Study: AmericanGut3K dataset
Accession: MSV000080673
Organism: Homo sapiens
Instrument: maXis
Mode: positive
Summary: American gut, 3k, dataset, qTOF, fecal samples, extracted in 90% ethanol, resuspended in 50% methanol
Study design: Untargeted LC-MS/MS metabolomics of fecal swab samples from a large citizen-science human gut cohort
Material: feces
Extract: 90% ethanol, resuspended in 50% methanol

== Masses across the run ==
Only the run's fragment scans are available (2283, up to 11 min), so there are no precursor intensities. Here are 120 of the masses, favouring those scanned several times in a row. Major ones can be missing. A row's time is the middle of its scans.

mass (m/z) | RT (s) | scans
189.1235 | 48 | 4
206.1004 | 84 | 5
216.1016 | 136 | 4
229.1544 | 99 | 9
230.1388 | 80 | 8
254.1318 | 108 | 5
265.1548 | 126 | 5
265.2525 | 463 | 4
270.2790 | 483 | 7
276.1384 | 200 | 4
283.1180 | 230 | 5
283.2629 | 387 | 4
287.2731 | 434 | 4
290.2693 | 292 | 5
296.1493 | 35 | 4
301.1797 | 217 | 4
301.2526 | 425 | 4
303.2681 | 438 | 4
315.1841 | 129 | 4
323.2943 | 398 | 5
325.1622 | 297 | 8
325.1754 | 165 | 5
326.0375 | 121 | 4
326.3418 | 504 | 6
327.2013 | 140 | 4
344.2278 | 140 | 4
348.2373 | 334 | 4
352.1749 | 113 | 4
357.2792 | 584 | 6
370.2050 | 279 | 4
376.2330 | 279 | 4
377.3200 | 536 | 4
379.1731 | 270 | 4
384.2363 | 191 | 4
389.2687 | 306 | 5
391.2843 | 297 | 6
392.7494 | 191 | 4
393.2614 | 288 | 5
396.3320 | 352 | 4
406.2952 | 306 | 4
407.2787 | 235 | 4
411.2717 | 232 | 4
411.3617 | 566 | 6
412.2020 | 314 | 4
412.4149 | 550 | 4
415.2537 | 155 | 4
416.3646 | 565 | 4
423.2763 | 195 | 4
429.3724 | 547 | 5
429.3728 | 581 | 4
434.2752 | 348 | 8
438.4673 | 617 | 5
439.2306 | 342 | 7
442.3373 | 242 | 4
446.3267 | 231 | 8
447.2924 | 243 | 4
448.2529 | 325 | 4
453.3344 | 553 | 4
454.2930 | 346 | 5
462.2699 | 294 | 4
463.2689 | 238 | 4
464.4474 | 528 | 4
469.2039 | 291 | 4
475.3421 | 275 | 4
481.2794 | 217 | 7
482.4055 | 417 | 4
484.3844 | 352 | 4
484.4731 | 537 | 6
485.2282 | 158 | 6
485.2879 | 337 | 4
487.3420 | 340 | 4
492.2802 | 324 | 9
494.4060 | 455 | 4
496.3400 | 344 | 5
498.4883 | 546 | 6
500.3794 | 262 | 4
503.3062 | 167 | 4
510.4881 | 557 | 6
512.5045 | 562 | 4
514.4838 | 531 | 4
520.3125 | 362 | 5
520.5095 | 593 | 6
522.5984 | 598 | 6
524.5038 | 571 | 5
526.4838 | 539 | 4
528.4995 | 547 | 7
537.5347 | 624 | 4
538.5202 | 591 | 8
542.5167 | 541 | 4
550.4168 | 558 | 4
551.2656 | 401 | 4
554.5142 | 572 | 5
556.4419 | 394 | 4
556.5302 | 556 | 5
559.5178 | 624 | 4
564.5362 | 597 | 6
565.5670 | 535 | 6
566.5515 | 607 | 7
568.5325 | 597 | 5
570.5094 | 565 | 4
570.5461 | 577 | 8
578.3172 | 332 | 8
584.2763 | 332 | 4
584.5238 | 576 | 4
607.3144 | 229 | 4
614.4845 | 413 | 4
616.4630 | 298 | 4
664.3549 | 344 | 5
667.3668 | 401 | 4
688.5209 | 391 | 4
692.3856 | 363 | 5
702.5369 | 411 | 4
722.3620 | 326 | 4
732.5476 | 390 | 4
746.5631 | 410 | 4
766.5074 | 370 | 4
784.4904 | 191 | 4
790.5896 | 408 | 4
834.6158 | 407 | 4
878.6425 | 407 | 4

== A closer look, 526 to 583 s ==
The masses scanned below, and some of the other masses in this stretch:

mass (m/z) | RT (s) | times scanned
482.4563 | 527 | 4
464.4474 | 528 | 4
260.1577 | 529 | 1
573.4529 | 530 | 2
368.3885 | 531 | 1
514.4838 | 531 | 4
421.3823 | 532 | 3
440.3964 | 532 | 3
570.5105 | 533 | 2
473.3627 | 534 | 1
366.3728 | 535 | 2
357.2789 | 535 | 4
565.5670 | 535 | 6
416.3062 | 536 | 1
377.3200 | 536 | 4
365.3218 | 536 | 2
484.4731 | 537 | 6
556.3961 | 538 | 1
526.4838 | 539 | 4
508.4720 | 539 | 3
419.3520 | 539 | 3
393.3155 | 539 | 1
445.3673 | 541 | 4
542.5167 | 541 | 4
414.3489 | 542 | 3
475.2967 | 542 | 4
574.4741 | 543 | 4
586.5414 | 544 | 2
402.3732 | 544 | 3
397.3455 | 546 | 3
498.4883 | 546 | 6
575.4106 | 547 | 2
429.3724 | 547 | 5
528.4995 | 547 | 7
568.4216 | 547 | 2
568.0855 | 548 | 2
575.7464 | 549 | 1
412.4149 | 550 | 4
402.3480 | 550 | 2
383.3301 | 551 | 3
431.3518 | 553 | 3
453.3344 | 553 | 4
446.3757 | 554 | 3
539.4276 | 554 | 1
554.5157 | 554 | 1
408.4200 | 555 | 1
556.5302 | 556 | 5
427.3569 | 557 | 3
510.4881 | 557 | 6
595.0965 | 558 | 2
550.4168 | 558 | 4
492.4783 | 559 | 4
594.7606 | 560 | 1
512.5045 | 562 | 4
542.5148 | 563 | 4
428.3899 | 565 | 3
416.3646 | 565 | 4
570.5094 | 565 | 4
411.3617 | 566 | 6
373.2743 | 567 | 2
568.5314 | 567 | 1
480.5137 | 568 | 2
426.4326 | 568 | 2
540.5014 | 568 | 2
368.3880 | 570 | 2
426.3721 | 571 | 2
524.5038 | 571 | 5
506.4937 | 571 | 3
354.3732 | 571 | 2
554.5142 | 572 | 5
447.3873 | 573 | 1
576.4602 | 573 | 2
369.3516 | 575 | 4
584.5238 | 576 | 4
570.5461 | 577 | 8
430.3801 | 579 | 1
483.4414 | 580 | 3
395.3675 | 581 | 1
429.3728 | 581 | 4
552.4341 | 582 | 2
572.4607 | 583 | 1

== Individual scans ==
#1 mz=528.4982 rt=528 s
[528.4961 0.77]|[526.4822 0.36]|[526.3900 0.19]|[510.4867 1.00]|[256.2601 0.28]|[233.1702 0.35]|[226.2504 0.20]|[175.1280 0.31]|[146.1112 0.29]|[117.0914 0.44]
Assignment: Likely formula C32H65NO4 ([M+H]+, ion C32H66NO4+).

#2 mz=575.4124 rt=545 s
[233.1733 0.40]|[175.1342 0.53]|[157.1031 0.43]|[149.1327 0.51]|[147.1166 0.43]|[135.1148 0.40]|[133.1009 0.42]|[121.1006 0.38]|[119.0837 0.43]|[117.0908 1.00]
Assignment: Ion formula probably C35H59O4S+.
Peaks:
- m/z 149.1327 C11H17+
- m/z 147.1166 C11H15+
- m/z 133.1009 C10H13+
- m/z 121.1006 C9H13+
- m/z 117.0908 C6H13O2+

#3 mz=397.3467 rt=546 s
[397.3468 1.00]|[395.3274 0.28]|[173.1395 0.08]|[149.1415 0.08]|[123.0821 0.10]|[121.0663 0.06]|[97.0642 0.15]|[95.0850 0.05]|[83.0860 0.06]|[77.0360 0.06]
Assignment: Ion formula C28H45O+; adduct and structure open. This scan alone may not settle the call.

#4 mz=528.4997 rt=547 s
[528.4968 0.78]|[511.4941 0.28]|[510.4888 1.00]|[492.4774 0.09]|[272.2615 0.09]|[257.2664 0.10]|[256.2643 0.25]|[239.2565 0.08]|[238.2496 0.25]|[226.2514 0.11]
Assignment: Likely formula C32H65NO4 ([M+H]+, ion C32H66NO4+). This scan alone may not settle the call.
Peaks:
- m/z 528.4968 precursor
- m/z 510.4888 C32H64NO3+ loss of H2O
- m/z 492.4774 C32H62NO2+ loss of 2 H2O

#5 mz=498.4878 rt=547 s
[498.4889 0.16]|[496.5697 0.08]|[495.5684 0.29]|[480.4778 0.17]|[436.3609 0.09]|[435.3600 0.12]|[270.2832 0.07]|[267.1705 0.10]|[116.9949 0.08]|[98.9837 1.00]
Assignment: Ion formula probably C31H64NO3+. Much of the strong signal is not assigned to this ion.

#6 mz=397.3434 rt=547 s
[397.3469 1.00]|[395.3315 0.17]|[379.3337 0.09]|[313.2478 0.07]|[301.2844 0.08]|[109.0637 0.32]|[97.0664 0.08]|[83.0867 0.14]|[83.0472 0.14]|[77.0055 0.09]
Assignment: Precursor loses H2O to 379.3337. No confident formula. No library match.

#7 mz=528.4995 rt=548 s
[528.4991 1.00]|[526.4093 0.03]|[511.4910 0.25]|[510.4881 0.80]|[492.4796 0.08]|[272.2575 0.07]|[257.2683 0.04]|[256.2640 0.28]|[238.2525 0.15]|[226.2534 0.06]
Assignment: Tentatively the lipid Cer 32:0;O3 (C32H65NO4, [M+H]+).
Peaks:
- m/z 528.4991 precursor
- m/z 510.4881 C32H64NO3+ loss of H2O
- m/z 272.2575 C16H34NO2+
- m/z 256.2640 C16H34NO+
- m/z 238.2525 C16H32N+
- m/z 226.2534 C15H32N+

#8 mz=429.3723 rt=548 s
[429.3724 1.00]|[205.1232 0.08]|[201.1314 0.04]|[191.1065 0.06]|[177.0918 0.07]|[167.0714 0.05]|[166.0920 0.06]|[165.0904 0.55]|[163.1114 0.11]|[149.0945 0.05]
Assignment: Ion formula C29H49O2+; adduct and structure open. This scan alone may not settle the call.
Peaks:
- m/z 429.3724 precursor
- m/z 191.1065 C12H15O2+
- m/z 165.0904 C10H13O2+
- m/z 163.1114 C11H15O+

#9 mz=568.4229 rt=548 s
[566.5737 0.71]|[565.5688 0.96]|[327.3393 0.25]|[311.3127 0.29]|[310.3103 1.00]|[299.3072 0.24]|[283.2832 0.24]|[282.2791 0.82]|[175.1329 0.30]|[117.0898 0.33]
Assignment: No confident formula. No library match.

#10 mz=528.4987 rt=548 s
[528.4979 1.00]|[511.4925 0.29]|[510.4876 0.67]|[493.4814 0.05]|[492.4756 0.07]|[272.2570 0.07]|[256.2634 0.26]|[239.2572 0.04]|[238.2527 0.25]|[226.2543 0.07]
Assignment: Tentatively the lipid Cer 32:0;O3 (C32H65NO4, [M+H]+).
Peaks:
- m/z 528.4979 precursor
- m/z 510.4876 C32H64NO3+ loss of H2O
- m/z 492.4756 C32H62NO2+ loss of 2 H2O
- m/z 272.2570 C16H34NO2+
- m/z 256.2634 C16H34NO+
- m/z 238.2527 C16H32N+

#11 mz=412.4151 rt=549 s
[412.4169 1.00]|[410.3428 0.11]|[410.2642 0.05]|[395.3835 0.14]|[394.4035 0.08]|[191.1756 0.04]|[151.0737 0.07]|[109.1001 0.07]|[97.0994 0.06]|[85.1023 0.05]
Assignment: Precursor loses H2O to 394.4035. No confident formula. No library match.

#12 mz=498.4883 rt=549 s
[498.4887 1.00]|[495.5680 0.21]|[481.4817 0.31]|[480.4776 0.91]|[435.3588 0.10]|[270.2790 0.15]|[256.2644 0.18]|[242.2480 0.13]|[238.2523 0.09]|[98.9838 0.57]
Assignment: Likely formula C31H63NO3 ([M+H]+, ion C31H64NO3+).

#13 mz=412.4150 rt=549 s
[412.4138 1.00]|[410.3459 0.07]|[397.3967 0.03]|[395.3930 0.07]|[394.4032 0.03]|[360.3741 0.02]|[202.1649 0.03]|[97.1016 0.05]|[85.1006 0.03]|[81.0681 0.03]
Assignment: Ion formula probably C26H54NO2+.

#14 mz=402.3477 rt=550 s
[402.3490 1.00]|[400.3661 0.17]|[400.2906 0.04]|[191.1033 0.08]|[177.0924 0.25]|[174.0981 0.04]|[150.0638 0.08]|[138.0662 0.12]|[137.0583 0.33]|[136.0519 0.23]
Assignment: Low-mass fragments fit 138.0662 C6H8N3O+. No confident formula. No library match.

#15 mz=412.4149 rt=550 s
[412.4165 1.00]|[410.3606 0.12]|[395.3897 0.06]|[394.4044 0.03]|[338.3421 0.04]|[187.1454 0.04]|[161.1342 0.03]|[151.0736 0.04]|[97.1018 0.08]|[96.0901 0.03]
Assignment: Ion formula probably C26H54NO2+.

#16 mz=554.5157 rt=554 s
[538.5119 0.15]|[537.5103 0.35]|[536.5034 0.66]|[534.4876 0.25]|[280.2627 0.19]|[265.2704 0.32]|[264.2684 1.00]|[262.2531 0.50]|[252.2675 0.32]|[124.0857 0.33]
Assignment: Likely formula C34H67NO4 ([M+H]+, ion C34H68NO4+). This scan alone may not settle the call.
Peaks:
- m/z 536.5034 C34H66NO3+ loss of H2O
- m/z 280.2627 C18H34NO+
- m/z 264.2684 C18H34N+
- m/z 262.2531 C18H32N+
- m/z 252.2675 C17H34N+

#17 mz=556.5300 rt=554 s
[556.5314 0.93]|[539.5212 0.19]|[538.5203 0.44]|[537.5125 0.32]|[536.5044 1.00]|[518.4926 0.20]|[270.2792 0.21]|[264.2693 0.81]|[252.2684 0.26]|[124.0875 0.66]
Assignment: Ion formula C34H70NO4+; adduct and structure open. This scan alone may not settle the call.

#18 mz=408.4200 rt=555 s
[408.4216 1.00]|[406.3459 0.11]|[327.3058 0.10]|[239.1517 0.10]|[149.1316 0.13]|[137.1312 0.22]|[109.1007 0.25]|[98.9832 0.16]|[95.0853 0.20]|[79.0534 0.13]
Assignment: Low-mass fragments fit 109.1007 C8H13+, 95.0853 C7H11+. No confident formula. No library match.

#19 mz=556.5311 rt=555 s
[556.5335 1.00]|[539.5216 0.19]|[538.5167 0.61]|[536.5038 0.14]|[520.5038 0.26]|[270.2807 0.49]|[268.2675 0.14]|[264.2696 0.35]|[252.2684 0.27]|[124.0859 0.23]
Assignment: No confident formula. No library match.

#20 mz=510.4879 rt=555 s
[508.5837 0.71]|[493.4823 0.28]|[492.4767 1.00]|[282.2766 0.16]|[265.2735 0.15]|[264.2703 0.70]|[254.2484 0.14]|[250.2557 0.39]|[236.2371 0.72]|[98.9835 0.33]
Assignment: Likely formula C32H63NO3 ([M+H]+, ion C32H64NO3+).

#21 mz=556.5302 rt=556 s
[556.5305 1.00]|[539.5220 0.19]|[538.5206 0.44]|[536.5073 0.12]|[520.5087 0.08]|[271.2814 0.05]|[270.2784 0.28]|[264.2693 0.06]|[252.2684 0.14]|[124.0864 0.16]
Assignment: Ion formula C34H70NO4+; adduct and structure open.

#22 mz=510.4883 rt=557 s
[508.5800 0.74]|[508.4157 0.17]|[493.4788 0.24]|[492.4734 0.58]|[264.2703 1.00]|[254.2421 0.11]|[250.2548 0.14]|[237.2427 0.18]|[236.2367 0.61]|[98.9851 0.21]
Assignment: Ion formula C32H64NO3+; adduct and structure open.

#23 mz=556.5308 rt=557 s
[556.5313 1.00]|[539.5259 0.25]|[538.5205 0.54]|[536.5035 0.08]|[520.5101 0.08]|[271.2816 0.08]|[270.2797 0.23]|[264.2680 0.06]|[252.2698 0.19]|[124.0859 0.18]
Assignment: Ion formula C34H70NO4+; adduct and structure open.

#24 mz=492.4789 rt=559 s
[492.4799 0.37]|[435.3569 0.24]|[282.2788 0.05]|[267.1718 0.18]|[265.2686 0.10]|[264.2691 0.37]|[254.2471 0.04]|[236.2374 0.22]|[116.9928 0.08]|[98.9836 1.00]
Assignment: Comes out with scan 20, and together they fit one molecule, C32H63NO3, as [M+H]+ there and [M+H-H2O]+ here. So this ion is probably C32H62NO2+.

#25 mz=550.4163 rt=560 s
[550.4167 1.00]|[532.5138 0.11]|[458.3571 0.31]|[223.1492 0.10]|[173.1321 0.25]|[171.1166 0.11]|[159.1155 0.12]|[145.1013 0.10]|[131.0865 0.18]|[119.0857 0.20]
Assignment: Low-mass fragments fit 173.1321 C13H17+, 171.1166 C13H15+, 145.1013 C11H13+, 119.0857 C9H11+. No confident formula. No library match.

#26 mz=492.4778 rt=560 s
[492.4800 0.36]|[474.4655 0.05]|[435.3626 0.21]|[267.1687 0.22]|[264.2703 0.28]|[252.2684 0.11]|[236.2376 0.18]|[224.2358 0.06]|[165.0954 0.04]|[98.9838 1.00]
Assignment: Appears at about the same time as scan 20, and together they fit one molecule, C32H63NO3, as [M+H]+ there and [M+H-H2O]+ here. The ion is then C32H62NO2+.

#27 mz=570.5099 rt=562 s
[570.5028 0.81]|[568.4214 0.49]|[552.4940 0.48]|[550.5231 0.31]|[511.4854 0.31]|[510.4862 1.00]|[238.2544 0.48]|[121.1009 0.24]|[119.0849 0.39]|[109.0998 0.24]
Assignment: Low-mass fragments fit 121.1009 C9H13+, 119.0849 C9H11+. No confident formula. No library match.

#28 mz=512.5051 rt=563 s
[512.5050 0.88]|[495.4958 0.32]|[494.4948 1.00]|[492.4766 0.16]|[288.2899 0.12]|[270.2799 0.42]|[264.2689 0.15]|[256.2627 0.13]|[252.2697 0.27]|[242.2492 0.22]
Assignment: Ion formula C32H66NO3+; adduct and structure open.

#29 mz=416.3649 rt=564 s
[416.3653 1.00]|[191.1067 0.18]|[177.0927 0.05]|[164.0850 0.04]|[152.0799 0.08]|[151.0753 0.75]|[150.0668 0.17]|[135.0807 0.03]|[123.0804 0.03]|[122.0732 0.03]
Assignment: Low-mass fragments fit 151.0753 C9H11O2+. Candidate ion formulas, none certain: C24H51NO2P+ 0.09. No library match.

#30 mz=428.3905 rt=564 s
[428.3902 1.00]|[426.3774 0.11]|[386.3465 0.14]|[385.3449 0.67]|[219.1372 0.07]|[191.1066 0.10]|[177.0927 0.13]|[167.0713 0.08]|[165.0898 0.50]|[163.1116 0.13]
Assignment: Low-mass fragments fit 163.1116 C11H15O+. No confident formula. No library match.

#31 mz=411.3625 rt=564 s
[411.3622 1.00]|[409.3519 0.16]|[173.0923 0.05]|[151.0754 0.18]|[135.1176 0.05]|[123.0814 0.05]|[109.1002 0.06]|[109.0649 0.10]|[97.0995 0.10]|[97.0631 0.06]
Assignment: Ion formula probably C29H47O+. This scan alone may not settle the call.

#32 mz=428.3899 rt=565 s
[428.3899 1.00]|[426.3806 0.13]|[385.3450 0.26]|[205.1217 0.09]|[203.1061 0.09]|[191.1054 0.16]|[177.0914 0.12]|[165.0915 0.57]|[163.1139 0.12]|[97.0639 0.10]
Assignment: Ion formula probably C29H50NO+. This scan alone may not settle the call.

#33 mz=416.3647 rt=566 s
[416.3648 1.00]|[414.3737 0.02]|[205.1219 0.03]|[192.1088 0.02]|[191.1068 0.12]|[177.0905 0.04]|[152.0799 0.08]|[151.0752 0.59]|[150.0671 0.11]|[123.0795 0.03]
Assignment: Low-mass fragments fit 151.0752 C9H11O2+. Candidate ion formulas, none certain: C24H51NO2P+ 0.10. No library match.

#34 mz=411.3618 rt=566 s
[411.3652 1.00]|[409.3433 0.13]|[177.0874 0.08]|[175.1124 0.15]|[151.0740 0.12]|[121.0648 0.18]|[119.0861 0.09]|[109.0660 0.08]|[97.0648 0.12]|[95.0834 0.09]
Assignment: Low-mass fragments fit 121.0648 C8H9O+, 97.0648 C6H9O+. No confident formula. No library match.

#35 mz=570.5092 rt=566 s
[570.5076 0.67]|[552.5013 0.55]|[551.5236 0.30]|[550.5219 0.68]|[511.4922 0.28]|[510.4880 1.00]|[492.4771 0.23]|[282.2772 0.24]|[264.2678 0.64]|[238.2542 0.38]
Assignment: Ion formula probably C34H68NO5+. This scan alone may not settle the call.

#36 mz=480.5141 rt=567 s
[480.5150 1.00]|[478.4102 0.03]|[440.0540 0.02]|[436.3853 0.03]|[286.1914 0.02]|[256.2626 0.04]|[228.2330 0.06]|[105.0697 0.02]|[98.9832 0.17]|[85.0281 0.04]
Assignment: Ion formula probably C32H66NO+. This scan alone may not settle the call.

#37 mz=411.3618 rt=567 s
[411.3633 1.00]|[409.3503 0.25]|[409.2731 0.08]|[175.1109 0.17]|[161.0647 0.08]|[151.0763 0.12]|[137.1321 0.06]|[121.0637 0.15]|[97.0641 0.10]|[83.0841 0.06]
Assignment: Ion formula probably C29H47O+. This scan alone may not settle the call.

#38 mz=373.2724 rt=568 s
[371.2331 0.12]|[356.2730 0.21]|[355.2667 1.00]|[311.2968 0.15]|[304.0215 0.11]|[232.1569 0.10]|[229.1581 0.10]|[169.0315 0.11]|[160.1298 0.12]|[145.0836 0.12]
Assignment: Ion formula C24H37O3+; adduct and structure open. This scan alone may not settle the call.

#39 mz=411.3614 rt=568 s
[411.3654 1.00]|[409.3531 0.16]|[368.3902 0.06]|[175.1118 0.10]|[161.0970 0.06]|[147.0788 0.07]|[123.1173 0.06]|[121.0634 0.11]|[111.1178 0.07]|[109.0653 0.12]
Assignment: No confident formula. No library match.

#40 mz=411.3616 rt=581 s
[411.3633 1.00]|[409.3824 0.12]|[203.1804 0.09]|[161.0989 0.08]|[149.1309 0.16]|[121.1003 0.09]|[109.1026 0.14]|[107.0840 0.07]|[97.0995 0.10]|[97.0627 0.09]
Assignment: Ion formula probably C29H47O+.

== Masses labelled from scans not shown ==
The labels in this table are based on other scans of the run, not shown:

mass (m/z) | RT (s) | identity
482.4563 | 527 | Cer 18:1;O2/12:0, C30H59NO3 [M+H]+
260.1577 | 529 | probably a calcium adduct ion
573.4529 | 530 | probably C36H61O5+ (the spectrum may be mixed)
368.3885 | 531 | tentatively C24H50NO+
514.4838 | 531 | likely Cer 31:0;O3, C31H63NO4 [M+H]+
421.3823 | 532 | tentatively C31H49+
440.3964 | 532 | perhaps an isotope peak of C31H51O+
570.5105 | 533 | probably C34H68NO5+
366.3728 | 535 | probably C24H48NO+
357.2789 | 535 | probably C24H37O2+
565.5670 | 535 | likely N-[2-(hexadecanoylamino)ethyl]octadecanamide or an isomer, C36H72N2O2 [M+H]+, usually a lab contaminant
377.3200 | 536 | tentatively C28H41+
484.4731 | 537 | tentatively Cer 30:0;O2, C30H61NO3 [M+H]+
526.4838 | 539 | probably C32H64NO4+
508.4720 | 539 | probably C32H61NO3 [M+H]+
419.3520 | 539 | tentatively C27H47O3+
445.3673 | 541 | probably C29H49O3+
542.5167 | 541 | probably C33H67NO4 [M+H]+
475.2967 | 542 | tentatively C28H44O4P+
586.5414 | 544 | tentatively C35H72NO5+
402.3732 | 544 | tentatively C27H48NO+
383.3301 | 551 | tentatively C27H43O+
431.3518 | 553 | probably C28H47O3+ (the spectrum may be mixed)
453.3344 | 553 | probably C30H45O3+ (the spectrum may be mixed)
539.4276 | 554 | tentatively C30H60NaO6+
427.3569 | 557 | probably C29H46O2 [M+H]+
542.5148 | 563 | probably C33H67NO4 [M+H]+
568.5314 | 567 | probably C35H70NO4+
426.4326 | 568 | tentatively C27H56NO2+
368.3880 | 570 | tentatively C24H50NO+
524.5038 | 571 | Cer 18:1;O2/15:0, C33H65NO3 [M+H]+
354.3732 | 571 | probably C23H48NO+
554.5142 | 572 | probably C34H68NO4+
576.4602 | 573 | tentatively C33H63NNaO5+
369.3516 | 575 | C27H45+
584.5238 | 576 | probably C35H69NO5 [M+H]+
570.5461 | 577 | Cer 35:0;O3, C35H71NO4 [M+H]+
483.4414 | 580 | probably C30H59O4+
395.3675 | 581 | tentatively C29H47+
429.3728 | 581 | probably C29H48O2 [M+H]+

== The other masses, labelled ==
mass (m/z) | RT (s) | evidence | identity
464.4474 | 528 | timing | probably [M+H-H2O]+ of the molecule that gives 482.4563 (Cer 18:1;O2/12:0)
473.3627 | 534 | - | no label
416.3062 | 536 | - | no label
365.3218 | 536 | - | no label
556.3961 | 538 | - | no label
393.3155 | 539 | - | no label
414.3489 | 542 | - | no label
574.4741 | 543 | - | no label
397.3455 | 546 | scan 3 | probably C28H45O+
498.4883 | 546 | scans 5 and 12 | probably C31H63NO3 [M+H]+
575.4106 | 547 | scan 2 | tentatively C35H59O4S+
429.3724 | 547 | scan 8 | probably C29H49O2+
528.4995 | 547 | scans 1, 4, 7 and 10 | tentatively Cer 32:0;O3, C32H65NO4 [M+H]+
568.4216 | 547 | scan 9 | no label
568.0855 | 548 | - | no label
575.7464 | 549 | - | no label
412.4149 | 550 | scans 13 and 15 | tentatively C26H54NO2+
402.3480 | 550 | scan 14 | no label
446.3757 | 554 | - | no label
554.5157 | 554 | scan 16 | probably C34H67NO4 [M+H]+
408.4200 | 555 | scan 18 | no label
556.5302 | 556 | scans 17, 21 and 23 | probably C34H70NO4+
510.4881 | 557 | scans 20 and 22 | probably C32H63NO3 [M+H]+
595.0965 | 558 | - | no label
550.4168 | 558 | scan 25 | no label
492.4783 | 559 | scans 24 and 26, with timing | probably [M+H-H2O]+ of the molecule that gives 510.4881 (C32H63NO3)
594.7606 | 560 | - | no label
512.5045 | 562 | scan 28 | probably C32H66NO3+
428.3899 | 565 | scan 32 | tentatively C29H50NO+
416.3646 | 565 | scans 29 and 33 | no label
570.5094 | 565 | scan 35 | tentatively C34H68NO5+
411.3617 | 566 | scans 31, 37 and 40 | tentatively C29H47O+
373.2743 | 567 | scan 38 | probably C24H37O3+
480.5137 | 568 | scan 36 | tentatively C32H66NO+
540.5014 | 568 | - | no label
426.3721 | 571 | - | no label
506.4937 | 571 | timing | probably [M+H-H2O]+ of the molecule that gives 524.5038 (Cer 18:1;O2/15:0)
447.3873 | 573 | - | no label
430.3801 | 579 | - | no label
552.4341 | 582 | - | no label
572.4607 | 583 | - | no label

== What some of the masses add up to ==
- At 527 s, 2 masses probably come from one molecule, Cer 18:1;O2/12:0 (C30H59NO3): 482.4563 [M+H]+ and 464.4474 [M+H-H2O]+.
- At 557 s, 2 masses probably come from one molecule, C32H63NO3: 510.4881 [M+H]+ and 492.4783 [M+H-H2O]+.
- At 571 s, 2 masses probably come from one molecule, Cer 18:1;O2/15:0 (C33H65NO3): 524.5038 [M+H]+ and 506.4937 [M+H-H2O]+.